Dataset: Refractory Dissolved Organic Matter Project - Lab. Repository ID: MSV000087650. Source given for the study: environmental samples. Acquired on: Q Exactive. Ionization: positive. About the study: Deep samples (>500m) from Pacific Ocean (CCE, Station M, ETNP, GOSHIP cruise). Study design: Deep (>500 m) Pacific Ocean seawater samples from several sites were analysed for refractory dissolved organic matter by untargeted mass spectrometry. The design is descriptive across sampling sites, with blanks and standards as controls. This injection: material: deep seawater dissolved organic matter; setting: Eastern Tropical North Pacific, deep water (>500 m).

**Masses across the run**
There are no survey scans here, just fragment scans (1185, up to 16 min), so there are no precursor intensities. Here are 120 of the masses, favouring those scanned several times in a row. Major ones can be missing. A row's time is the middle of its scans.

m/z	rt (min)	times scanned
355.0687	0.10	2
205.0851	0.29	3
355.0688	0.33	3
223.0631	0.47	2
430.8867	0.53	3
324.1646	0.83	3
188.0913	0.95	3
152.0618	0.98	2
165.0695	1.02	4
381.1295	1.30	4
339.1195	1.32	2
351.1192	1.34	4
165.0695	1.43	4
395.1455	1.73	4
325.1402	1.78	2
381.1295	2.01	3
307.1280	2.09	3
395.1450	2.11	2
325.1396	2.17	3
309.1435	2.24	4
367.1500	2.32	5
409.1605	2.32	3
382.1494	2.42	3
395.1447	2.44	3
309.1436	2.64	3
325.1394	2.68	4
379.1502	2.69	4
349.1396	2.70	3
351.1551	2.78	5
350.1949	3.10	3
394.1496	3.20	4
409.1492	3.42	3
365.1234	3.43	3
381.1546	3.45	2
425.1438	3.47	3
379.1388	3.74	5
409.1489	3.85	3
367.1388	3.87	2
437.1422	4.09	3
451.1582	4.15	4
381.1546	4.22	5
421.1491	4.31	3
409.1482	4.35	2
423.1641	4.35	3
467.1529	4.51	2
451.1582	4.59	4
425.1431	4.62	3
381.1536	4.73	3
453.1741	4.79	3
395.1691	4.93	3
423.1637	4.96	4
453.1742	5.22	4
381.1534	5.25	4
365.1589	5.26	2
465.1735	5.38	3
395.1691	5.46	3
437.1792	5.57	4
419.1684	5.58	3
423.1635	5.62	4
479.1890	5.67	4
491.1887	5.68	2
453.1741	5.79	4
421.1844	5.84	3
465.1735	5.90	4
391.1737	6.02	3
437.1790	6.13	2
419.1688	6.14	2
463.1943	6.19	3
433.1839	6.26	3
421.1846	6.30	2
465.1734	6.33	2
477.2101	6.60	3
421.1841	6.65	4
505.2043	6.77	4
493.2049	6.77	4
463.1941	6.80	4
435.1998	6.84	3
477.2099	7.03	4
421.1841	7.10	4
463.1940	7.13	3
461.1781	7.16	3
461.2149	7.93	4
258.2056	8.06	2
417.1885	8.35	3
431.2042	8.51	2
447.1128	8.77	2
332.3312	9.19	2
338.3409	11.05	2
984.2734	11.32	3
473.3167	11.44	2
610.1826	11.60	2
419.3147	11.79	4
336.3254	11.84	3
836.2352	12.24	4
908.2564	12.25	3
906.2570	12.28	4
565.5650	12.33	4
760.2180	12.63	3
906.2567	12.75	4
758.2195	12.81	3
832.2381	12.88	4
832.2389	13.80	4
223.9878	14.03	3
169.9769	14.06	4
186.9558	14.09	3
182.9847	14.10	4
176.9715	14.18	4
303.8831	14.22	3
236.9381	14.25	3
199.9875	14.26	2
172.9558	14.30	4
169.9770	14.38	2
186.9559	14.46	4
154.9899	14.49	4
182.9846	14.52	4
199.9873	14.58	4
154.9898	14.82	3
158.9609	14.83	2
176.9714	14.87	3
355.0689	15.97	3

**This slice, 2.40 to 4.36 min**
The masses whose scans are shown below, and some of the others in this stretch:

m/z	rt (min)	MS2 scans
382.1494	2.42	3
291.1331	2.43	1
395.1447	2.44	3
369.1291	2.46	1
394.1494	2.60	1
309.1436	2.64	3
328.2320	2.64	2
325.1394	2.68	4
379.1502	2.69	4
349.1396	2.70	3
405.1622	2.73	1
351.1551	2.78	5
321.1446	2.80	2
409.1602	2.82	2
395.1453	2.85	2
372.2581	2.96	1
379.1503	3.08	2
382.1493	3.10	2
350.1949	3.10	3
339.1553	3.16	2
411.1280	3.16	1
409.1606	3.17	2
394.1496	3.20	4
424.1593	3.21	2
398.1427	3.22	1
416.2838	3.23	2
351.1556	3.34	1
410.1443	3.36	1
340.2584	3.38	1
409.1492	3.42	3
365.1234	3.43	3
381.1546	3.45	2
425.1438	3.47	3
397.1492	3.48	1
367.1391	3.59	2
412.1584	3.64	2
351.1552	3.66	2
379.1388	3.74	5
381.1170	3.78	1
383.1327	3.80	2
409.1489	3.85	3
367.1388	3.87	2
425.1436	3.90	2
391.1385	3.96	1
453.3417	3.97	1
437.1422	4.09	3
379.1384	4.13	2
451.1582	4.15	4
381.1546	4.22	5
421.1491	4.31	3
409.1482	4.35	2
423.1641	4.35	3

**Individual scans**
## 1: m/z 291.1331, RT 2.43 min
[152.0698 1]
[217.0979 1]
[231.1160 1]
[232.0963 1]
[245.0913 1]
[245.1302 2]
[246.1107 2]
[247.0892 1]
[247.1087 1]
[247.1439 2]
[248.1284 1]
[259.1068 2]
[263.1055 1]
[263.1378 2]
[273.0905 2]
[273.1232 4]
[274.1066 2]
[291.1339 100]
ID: Ion formula C15H19N2O4+; adduct and structure open.
Peak formulas, by exact mass: 152.0698: C8H10NO2+ | 232.0963: C13H14NO3+ | 245.0913: C13H13N2O3+ | 246.1107: C14H16NO3+ | 247.1439: C14H19N2O2+ | 259.1068: C14H15N2O3+ | 263.1378: C14H19N2O3+ | 273.1232: C15H17N2O3+ | 274.1066: C15H16NO4+ | 291.1339: precursor

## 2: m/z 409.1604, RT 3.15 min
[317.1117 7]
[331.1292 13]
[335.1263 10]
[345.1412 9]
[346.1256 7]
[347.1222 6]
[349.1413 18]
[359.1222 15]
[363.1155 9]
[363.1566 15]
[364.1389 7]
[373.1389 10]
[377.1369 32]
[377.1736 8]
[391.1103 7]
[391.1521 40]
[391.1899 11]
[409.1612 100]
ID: Ion formula C22H26NaO6+; adduct and structure open. This scan alone may not settle the call.

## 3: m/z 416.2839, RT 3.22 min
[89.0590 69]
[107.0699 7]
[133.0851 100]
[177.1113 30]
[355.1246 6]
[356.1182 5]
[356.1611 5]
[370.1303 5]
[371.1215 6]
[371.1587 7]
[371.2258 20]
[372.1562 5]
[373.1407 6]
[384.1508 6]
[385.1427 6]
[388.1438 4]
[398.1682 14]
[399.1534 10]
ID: C18H42NO9+; most likely C18H38O9 as [M+NH4]+. No structure assigned. Class: Organooxygen compounds. This scan alone may not settle the call.
Chance of each structure for C18H38O9 [M+NH4]+: 0.35 3,6,9,12,15,18,21,24-octaoxahexacosan-1-ol, CCOCCOCCOCCOCCOCCOCCOCCOCCO | 0.04 OCCOCCOCCOCCCCOCCOCCOCCOCCO | 0.61 other
Peak formulas, by exact mass: 89.0590: C4H9O2+ | 107.0699: C4H11O3+ | 133.0851: C6H13O3+ | 177.1113: C8H17O4+ | 371.2258: C16H35O9+

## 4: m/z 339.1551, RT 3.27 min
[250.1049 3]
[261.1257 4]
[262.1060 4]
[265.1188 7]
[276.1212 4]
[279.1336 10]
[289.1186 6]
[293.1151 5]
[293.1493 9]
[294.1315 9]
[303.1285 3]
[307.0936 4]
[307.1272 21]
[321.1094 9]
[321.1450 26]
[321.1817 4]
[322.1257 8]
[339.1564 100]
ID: Precursor loses H2O to 321.1450, CH4O to 307.1272, CH2O2 to 293.1493, C2H4O2 to 279.1336. No confident formula. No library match.

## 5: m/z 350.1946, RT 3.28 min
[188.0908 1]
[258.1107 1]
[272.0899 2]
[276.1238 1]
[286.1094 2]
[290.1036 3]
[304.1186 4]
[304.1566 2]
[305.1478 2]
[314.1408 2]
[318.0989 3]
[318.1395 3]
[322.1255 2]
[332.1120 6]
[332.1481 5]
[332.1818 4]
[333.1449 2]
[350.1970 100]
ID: No confident formula. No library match.

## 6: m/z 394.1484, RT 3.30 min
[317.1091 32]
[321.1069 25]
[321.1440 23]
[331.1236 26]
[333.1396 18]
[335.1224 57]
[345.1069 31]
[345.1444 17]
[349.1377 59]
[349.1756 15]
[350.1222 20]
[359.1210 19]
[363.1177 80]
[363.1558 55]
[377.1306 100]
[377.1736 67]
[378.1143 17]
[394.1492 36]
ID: Best ion formula, uncertain: C19H24NO8+. Another ion of the same compound would help confirm this.

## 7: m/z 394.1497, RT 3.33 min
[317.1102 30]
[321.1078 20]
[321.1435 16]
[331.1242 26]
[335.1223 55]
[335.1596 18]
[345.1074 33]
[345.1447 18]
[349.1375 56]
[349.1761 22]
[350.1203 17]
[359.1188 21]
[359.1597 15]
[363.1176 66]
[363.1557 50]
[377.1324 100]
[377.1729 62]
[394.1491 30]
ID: No confident formula. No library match.

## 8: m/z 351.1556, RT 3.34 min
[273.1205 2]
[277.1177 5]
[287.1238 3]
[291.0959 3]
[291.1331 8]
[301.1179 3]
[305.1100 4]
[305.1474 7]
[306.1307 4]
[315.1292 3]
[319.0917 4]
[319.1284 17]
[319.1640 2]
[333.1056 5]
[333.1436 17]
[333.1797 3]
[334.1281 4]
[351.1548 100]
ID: Reads as metal adduct ion.

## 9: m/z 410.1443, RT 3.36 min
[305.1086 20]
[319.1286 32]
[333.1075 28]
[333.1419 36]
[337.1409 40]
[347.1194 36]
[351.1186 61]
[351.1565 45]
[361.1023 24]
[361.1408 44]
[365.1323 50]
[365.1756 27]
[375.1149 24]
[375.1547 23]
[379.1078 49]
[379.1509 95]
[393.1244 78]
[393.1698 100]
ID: No confident formula. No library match.

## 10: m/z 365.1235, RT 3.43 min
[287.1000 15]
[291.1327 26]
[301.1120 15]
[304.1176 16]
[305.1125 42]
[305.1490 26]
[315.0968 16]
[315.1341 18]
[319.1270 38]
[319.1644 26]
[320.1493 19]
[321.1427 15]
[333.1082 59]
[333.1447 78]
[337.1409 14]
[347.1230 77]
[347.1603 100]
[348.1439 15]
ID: Best ion formula, uncertain: C18H21O8+. This spectrum alone may not be enough to confirm it.

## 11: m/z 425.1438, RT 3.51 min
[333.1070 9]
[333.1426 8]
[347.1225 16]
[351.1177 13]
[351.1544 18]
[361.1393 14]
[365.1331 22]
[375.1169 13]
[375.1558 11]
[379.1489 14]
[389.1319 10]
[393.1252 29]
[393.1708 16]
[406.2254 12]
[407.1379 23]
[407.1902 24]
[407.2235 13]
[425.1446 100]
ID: Best ion formula, uncertain: C20H25O10+. This spectrum alone may not be enough to confirm it.

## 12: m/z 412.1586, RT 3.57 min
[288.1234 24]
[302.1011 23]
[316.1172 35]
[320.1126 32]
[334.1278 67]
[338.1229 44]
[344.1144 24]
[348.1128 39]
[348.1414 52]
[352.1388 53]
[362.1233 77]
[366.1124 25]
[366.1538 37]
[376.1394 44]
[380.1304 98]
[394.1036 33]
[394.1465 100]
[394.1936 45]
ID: Precursor loses H2O to 394.1465, CH4O to 380.1304, CH2O2 + H2O to 348.1414. No confident formula. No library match.

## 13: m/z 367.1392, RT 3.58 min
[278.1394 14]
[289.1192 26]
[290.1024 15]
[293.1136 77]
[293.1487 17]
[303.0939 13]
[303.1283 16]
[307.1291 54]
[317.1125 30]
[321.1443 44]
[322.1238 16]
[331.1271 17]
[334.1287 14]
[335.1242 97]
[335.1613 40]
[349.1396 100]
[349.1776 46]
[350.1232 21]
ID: Reads as metal adduct ion.

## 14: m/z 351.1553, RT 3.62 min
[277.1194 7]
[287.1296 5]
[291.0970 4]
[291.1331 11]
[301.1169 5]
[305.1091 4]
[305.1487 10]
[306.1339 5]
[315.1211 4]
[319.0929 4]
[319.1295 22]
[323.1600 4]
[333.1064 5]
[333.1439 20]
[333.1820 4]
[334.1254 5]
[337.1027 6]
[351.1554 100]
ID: Reads as metal adduct ion.

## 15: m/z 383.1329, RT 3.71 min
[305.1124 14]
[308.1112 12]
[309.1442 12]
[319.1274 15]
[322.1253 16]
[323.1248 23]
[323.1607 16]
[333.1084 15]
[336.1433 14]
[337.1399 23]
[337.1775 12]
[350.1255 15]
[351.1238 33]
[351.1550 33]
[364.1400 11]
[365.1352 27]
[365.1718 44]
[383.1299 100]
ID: Best ion formula, uncertain: C18H23O9+. Another ion of the same compound would help confirm this.

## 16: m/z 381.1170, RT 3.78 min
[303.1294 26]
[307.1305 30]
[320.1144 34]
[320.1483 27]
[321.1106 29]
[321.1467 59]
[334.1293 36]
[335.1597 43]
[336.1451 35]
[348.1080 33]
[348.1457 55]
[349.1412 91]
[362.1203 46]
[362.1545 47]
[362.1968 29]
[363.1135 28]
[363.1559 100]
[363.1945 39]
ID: Reads as metal adduct ion.

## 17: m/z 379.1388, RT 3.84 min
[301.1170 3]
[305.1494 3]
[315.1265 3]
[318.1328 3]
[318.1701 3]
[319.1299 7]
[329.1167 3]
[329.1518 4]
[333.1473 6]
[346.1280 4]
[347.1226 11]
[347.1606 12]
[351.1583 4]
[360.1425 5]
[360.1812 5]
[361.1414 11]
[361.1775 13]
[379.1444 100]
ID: No confident formula. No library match.

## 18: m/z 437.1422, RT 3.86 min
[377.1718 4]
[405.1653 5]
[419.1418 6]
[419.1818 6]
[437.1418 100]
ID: Best ion formula, uncertain: C21H25O10+. This scan alone may not settle the call.

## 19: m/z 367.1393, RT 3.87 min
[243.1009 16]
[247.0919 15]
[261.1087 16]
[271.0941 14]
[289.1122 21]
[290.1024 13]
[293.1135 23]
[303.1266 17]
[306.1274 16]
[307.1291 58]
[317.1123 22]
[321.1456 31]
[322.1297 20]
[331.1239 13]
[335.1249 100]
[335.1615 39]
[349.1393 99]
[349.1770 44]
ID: Reads as metal adduct ion.

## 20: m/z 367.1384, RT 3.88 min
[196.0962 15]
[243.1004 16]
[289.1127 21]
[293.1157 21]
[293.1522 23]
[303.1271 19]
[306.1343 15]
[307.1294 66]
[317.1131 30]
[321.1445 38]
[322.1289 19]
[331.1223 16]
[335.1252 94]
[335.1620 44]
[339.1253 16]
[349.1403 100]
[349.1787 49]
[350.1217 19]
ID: Reads as metal adduct ion.

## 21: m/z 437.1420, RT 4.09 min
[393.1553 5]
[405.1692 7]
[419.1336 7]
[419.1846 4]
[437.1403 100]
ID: Ion formula C21H25O10+; adduct and structure open. This scan alone may not settle the call.

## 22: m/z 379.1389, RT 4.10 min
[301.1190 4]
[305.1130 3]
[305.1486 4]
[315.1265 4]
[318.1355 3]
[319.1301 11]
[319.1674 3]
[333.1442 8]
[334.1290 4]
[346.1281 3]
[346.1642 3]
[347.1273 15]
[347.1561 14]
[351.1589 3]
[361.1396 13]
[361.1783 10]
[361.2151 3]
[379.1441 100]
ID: No confident formula. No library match.

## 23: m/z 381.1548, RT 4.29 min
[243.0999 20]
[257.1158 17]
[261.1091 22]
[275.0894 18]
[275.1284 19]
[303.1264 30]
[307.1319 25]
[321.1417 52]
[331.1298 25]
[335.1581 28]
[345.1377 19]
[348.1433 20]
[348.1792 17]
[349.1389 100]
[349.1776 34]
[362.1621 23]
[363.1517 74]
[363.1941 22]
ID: Best ion formula, uncertain: C19H25O8+. This scan alone may not settle the call.

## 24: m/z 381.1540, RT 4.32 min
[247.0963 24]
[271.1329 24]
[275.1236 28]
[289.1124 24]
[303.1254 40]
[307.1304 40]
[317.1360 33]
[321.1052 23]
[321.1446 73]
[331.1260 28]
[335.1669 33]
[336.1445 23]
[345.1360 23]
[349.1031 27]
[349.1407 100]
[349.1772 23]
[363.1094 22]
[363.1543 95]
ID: Ion formula C19H25O8+; adduct and structure open. This scan alone may not settle the call.

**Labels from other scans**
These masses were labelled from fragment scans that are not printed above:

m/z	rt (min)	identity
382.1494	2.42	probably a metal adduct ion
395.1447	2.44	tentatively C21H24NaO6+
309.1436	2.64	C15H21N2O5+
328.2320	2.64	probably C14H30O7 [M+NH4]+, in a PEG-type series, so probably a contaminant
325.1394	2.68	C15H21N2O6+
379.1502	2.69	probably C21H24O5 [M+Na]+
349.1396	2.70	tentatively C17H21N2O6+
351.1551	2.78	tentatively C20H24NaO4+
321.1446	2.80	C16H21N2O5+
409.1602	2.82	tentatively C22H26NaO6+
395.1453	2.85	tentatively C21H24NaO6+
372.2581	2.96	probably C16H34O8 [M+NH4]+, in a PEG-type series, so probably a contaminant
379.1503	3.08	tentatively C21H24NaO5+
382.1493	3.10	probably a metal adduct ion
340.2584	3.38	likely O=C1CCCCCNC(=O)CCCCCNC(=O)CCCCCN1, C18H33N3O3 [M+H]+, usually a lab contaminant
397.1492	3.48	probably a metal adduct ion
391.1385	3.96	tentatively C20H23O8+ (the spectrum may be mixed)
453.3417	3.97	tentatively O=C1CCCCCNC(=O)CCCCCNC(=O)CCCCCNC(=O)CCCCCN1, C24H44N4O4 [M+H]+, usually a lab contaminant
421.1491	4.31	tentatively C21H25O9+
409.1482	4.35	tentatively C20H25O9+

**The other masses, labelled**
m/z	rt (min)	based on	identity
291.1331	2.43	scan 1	C15H19N2O4+
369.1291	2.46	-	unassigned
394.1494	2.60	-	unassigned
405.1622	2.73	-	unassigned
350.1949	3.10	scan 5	unassigned
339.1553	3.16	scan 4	unassigned
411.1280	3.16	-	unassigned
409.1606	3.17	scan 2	probably C22H26NaO6+
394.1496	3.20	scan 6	tentatively C19H24NO8+
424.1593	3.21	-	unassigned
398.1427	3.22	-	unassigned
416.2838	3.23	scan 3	probably C18H38O9 [M+NH4]+, in a PEG-type series, so probably a contaminant
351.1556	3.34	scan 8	probably a metal adduct ion
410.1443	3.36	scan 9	unassigned
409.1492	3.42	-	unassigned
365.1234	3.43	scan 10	tentatively C18H21O8+
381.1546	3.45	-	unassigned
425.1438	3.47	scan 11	tentatively C20H25O10+
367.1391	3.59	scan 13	probably a metal adduct ion
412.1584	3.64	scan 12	unassigned
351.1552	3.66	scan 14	probably a metal adduct ion
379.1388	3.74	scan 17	unassigned
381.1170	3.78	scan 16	probably a metal adduct ion
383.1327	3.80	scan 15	tentatively C18H23O9+
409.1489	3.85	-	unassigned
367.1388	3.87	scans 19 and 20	probably a metal adduct ion
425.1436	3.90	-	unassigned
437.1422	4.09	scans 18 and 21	tentatively C21H25O10+
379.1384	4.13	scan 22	unassigned
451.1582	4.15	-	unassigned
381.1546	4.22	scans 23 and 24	tentatively C19H25O8+
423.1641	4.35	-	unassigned